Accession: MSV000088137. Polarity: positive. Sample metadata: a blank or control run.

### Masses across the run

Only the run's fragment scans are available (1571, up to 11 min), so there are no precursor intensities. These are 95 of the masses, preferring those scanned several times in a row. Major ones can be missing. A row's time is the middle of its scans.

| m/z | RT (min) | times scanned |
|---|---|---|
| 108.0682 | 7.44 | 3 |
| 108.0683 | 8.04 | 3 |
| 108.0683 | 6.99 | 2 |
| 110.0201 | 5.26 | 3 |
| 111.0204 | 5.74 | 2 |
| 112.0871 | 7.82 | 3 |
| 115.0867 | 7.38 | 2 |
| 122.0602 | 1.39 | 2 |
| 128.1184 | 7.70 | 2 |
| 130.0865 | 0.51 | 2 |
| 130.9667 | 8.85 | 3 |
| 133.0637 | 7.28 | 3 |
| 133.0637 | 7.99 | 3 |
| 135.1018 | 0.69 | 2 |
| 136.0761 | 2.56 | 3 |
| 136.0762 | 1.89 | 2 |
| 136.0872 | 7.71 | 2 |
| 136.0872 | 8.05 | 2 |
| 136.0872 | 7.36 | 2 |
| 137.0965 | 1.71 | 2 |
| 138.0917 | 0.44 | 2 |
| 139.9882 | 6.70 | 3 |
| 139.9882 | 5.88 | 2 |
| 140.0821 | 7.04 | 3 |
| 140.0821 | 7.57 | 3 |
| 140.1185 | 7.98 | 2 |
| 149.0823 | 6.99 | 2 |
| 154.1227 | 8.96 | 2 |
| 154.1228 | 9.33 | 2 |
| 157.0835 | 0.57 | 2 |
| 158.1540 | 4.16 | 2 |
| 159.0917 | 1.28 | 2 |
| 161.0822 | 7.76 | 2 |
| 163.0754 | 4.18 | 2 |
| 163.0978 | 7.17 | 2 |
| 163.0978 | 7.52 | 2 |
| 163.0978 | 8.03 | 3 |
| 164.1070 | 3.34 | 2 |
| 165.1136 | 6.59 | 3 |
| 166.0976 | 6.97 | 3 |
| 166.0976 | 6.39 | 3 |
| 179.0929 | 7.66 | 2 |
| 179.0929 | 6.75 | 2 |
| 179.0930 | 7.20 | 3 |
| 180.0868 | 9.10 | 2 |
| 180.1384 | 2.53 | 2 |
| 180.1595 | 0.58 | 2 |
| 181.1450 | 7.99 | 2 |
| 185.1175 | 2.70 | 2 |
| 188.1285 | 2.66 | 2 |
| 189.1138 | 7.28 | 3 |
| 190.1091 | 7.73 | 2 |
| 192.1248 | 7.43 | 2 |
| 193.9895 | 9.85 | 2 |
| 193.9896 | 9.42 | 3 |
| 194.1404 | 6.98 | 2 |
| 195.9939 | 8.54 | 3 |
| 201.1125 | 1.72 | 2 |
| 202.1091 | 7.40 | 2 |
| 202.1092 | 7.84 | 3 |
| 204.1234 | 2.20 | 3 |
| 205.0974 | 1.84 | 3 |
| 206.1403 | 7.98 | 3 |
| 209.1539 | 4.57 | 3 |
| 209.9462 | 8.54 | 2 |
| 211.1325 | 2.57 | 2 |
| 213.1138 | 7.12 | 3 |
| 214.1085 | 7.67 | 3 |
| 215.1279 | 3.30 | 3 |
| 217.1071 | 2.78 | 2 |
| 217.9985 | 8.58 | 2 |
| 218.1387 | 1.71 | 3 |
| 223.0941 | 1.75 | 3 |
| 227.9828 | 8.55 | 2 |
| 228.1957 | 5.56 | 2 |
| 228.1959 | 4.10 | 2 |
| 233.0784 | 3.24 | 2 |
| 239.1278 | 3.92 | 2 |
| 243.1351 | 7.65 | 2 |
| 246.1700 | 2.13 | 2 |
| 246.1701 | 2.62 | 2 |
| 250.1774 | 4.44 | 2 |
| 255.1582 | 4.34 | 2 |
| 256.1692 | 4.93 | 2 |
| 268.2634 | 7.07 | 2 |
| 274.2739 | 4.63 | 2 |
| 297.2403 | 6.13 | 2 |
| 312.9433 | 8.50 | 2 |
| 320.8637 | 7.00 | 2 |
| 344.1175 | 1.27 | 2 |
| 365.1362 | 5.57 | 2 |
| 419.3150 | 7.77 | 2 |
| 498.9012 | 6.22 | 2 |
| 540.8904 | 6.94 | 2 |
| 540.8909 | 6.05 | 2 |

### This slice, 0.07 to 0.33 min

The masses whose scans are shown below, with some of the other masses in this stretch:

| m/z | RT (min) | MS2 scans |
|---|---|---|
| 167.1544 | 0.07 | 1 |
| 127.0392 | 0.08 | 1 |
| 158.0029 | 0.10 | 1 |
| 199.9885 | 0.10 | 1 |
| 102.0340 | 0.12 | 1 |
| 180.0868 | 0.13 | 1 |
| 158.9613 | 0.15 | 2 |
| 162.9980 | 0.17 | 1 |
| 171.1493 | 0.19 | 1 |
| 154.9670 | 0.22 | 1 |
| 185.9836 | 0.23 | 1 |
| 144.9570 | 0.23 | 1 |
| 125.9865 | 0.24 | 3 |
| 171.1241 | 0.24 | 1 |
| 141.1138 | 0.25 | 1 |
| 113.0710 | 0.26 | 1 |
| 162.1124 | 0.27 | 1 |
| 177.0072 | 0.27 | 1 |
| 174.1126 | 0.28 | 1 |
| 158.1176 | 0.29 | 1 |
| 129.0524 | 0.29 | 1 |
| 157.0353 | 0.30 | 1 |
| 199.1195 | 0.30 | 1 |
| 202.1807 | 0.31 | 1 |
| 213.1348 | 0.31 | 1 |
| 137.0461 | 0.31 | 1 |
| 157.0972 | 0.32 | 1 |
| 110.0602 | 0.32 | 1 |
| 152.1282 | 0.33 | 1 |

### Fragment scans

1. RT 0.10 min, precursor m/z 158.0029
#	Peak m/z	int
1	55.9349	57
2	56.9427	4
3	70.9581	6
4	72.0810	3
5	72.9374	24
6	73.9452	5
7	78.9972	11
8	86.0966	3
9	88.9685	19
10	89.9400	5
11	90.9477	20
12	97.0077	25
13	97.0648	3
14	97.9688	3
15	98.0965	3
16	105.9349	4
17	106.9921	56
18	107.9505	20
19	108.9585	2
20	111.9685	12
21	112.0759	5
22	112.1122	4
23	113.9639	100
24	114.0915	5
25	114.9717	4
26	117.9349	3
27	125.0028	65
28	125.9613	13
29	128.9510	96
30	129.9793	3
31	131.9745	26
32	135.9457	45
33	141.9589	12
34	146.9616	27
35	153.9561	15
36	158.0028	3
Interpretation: Reads as inorganic or metal-containing ion. Estimated probability 0.80.

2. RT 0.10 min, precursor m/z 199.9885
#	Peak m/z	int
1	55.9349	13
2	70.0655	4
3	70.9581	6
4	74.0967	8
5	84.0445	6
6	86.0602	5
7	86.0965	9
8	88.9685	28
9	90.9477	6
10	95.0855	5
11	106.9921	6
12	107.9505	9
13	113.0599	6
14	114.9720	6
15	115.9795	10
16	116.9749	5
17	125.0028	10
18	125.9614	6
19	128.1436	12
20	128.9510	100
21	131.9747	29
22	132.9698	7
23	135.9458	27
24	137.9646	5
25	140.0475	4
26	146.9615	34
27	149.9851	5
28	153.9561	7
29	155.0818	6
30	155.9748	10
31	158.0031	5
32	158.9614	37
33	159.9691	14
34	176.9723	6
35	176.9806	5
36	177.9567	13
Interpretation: Reads as inorganic or metal-containing ion. Estimated probability 0.80.

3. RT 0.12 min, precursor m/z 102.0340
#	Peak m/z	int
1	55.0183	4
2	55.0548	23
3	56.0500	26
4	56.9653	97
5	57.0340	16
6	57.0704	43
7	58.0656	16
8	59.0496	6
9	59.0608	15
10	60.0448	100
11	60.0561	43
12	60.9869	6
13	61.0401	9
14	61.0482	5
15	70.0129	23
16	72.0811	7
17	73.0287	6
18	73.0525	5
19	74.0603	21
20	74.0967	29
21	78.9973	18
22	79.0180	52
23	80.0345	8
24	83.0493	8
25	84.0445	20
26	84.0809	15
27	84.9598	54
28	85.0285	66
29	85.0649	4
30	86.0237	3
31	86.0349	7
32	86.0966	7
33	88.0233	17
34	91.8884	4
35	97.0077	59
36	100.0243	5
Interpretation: No confident formula. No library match.

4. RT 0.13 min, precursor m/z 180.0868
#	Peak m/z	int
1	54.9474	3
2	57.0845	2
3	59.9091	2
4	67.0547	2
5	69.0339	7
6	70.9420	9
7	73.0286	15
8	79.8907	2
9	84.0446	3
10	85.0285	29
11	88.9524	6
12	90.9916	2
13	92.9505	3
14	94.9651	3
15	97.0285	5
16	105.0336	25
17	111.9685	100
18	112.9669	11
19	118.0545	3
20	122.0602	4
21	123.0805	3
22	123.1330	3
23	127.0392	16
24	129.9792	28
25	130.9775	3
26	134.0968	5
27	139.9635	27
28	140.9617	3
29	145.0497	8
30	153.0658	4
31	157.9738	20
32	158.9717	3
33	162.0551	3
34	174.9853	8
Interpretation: Ion formula probably C6H14NO5+. Much of the strong signal is not assigned to this ion.

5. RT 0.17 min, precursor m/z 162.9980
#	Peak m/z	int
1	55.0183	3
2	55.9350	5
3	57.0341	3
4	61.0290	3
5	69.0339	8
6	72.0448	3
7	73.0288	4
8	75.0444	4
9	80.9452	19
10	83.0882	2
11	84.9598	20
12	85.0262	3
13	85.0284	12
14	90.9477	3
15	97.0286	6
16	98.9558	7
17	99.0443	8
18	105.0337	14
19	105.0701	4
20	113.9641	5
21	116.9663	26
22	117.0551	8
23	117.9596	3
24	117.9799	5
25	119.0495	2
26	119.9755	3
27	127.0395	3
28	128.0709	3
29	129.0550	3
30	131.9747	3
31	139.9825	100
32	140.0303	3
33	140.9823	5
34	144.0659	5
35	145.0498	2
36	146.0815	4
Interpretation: Reads as inorganic or metal-containing ion. A better scan would help confirm this. Estimated probability 0.78.

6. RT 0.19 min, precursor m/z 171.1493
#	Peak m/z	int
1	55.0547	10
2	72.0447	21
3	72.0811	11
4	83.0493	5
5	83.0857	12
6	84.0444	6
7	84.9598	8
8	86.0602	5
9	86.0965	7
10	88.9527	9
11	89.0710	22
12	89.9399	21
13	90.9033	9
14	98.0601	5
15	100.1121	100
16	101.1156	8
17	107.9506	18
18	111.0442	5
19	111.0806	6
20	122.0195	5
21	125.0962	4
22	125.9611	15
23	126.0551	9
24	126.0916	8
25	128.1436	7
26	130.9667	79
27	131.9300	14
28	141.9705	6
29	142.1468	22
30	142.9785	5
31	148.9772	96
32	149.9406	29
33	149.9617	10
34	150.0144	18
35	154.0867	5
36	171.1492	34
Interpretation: Likely formula C9H18N2O ([M+H]+, ion C9H19N2O+). Much of the strong signal is not assigned to this ion.

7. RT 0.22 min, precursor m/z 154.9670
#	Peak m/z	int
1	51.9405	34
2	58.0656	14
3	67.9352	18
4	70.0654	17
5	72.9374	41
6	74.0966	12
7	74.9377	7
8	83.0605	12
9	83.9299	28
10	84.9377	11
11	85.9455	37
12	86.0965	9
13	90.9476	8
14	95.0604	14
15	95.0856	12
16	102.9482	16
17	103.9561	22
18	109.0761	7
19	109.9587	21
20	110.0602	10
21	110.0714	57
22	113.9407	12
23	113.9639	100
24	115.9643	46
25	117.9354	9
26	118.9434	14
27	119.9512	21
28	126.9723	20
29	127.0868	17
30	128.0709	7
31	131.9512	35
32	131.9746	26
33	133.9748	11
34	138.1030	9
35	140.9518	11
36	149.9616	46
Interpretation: Reads as inorganic or metal-containing ion. Estimated probability 0.80.

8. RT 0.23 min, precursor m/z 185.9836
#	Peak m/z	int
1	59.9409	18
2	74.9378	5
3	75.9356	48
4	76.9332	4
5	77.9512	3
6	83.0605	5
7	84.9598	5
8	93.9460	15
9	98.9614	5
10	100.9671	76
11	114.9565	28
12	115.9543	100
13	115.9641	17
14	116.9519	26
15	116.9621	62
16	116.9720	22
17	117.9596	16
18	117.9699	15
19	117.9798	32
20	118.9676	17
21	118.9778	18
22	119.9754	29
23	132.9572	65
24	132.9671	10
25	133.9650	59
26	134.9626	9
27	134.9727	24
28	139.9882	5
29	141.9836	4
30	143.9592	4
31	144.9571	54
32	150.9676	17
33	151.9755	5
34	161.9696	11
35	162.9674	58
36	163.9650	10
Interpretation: Reads as inorganic or metal-containing ion. Estimated probability 0.80.

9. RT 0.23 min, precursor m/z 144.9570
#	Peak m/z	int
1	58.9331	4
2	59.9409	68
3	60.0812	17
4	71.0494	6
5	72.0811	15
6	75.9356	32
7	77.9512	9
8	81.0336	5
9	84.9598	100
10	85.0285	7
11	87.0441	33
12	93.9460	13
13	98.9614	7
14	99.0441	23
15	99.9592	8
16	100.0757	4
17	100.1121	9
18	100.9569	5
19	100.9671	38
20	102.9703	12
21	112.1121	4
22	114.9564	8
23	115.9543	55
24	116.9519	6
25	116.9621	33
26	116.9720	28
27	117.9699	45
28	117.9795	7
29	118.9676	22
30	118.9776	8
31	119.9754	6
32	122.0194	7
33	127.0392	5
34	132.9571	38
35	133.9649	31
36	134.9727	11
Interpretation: Reads as inorganic or metal-containing ion. Estimated probability 0.80.

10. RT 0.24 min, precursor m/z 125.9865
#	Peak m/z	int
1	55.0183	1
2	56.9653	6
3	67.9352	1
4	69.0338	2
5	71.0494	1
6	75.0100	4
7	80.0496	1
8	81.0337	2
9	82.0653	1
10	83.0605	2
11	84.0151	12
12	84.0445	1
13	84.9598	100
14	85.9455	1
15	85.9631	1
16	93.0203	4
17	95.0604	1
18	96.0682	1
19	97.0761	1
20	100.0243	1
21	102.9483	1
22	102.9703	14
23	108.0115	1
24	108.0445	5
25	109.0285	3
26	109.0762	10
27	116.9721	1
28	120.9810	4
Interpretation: Probably not a sample metabolite as such: calcium adduct ion, CaC3H4NO2+. Estimated probability 0.65.

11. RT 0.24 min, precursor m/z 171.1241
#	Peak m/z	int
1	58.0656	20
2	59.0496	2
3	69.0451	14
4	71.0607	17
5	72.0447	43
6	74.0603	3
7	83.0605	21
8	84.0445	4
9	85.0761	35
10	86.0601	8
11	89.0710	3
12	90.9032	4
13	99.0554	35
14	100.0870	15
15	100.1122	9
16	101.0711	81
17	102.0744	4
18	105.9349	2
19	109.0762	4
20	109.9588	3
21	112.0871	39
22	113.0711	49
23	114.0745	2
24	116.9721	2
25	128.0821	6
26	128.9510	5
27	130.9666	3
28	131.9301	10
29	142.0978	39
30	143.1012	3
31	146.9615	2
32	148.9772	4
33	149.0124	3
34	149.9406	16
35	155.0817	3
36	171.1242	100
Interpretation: Likely formula C7H14N4O ([M+H]+, ion C7H15N4O+). Estimated probability 0.85.
Peaks: m/z 171.1242 precursor; m/z 142.0978 C6H12N3O+; m/z 128.0821 C5H10N3O+; m/z 113.0711 C5H9N2O+; m/z 112.0871 C5H10N3+; m/z 109.0762 C6H9N2+; m/z 101.0711 C4H9N2O+; m/z 100.1122 C6H14N+; m/z 100.0870 C4H10N3+; m/z 99.0554 C4H7N2O+; m/z 86.0601 C4H8NO+; m/z 85.0761 C4H9N2+; m/z 84.0445 C4H6NO+; m/z 83.0605 C4H7N2+; m/z 72.0447 C3H6NO+; m/z 71.0607 C3H7N2+; m/z 69.0451 C3H5N2+; m/z 58.0656 C3H8N+

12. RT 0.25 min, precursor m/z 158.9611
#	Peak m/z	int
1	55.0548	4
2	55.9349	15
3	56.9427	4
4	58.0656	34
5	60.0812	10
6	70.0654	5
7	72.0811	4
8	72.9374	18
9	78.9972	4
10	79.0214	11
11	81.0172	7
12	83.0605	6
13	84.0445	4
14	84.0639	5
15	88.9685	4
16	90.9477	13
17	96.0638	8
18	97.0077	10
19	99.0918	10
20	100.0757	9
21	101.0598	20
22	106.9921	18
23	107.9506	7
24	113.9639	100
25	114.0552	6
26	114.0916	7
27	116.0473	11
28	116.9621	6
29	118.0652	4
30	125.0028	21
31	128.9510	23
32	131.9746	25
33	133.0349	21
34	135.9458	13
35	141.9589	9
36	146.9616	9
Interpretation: Reads as inorganic or metal-containing ion. Estimated probability 0.80.

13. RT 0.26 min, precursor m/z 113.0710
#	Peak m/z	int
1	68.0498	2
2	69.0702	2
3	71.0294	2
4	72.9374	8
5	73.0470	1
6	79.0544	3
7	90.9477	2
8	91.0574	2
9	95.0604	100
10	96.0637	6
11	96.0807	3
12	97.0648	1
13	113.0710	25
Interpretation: Ion formula probably C5H9N2O+. May be an in-source fragment. Estimated probability 0.90.
Peaks: m/z 113.0710 precursor; m/z 95.0604 C5H7N2+

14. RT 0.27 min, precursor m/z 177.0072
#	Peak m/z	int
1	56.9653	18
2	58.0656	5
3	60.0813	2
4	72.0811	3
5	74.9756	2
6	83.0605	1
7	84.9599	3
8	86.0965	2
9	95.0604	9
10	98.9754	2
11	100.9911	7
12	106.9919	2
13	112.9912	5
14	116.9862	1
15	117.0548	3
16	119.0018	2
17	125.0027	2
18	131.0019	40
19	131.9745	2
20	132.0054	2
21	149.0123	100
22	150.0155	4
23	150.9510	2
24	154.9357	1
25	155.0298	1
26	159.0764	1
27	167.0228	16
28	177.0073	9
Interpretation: Probably not a sample metabolite as such: calcium adduct ion, CaC4H9O5+. Estimated probability 0.97.

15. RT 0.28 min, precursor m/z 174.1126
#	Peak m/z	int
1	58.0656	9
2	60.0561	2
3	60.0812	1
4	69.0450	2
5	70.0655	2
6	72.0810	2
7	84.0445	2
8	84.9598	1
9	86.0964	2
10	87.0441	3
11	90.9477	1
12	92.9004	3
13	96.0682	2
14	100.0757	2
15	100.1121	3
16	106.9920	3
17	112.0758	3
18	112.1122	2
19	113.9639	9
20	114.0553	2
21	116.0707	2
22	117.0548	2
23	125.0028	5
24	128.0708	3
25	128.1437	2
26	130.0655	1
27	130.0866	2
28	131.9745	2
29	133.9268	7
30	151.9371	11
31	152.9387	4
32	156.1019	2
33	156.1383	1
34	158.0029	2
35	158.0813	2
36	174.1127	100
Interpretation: Ion formula probably C8H16NO3+.

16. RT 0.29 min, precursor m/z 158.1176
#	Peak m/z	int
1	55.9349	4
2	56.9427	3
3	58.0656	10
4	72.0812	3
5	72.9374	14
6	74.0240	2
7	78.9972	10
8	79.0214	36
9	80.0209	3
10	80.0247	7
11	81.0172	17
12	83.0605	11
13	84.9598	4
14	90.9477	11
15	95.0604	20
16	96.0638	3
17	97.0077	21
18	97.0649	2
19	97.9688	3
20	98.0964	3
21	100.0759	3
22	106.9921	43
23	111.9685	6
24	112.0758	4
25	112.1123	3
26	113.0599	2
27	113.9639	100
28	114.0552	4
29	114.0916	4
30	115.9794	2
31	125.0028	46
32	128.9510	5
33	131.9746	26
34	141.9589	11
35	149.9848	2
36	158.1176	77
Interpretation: Ion formula probably C8H16NO2+. Much of the strong signal is not assigned to this ion.

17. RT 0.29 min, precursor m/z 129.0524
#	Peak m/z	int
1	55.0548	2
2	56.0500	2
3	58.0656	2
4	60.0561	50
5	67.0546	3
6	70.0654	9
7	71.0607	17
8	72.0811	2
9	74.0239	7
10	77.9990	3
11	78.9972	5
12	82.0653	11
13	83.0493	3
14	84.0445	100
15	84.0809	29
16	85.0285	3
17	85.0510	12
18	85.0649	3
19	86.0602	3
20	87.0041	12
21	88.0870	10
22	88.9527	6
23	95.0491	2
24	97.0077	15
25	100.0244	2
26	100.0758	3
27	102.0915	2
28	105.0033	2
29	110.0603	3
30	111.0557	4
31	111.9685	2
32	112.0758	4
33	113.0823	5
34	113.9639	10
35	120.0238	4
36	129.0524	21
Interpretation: Small ions: 84.0445 C4H6NO+, 74.0239 C2H4NO2+, 71.0607 C3H7N2+. No confident formula. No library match.

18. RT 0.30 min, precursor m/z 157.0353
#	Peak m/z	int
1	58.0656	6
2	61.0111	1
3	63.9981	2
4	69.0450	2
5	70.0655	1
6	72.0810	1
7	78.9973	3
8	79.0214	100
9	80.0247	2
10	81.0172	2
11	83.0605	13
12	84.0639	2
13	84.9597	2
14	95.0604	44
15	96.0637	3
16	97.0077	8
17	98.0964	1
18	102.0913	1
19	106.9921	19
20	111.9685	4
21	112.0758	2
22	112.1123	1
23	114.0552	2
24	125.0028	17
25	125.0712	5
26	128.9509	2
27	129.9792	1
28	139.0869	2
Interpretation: Ion formula probably C4H13O2S2+. Estimated probability 0.51.
Peaks: m/z 79.0214 C2H7OS+

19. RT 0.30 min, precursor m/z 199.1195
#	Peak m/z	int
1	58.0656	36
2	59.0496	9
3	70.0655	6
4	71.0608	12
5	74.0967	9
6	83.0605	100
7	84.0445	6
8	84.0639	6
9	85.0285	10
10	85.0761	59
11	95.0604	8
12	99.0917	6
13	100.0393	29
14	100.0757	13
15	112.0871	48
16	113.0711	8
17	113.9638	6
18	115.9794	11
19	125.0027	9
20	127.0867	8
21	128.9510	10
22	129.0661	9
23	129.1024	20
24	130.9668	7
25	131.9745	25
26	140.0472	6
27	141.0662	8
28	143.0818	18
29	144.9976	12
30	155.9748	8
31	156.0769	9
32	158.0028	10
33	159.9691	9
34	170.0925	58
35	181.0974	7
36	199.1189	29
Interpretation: Ion formula probably C8H15N4O2+. Estimated probability 0.65.
Peaks: m/z 199.1189 precursor; m/z 170.0925 C7H12N3O2+; m/z 156.0769 C6H10N3O2+; m/z 143.0818 C6H11N2O2+; m/z 141.0662 C6H9N2O2+; m/z 129.1024 C6H13N2O+; m/z 129.0661 C5H9N2O2+; m/z 127.0867 C6H11N2O+; m/z 113.0711 C5H9N2O+; m/z 112.0871 C5H10N3+; m/z 100.0757 C5H10NO+; m/z 100.0393 C4H6NO2+; m/z 99.0917 C5H11N2+; m/z 95.0604 C5H7N2+; m/z 85.0761 C4H9N2+; m/z 85.0285 C4H5O2+; m/z 84.0445 C4H6NO+; m/z 83.0605 C4H7N2+; m/z 74.0967 C4H12N+; m/z 71.0608 C3H7N2+; m/z 70.0655 C4H8N+; m/z 59.0496 C3H7O+; m/z 58.0656 C3H8N+

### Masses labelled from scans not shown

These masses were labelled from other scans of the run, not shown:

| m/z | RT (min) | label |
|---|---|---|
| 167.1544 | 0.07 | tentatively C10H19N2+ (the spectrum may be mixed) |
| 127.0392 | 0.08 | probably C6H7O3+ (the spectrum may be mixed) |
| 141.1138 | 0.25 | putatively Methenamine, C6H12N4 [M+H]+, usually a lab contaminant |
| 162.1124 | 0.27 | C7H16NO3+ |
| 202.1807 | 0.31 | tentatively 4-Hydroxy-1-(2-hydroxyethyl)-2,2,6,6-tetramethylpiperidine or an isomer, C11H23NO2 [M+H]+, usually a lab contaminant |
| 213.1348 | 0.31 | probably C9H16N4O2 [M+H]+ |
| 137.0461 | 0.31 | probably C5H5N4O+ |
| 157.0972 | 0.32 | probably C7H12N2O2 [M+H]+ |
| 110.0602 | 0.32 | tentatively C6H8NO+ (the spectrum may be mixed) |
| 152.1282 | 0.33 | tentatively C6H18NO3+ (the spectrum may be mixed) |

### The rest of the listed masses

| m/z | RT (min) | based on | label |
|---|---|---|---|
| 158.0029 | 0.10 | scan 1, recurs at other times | probably an inorganic or metal-containing ion (perhaps background, or a peak's tail) |
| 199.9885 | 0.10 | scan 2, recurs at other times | probably an inorganic or metal-containing ion (perhaps background, or a peak's tail) |
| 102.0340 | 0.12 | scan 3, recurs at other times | unassigned (perhaps background, or a peak's tail) |
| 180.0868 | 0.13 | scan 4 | tentatively C6H14NO5+ (the spectrum may be mixed) |
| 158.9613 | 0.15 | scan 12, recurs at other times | probably an inorganic or metal-containing ion (perhaps background, or a peak's tail) |
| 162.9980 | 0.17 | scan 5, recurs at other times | probably an inorganic or metal-containing ion (perhaps background, or a peak's tail) |
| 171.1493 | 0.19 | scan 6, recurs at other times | probably C9H18N2O [M+H]+ (the spectrum may be mixed) (perhaps background, or a peak's tail) |
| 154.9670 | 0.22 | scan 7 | probably an inorganic or metal-containing ion |
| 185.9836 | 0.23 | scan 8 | probably an inorganic or metal-containing ion |
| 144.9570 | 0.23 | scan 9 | probably an inorganic or metal-containing ion |
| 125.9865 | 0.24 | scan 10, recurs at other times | probably a calcium adduct ion (perhaps background, or a peak's tail) |
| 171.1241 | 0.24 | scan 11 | probably C7H14N4O [M+H]+ |
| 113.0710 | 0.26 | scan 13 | tentatively C5H9N2O+ |
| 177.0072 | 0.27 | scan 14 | probably a calcium adduct ion |
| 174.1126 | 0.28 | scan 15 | tentatively C8H16NO3+ |
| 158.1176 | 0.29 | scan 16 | tentatively C8H16NO2+ (the spectrum may be mixed) |
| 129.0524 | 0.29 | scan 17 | unassigned |
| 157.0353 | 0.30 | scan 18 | tentatively C4H13O2S2+ |
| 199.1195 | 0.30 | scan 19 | tentatively C8H15N4O2+ |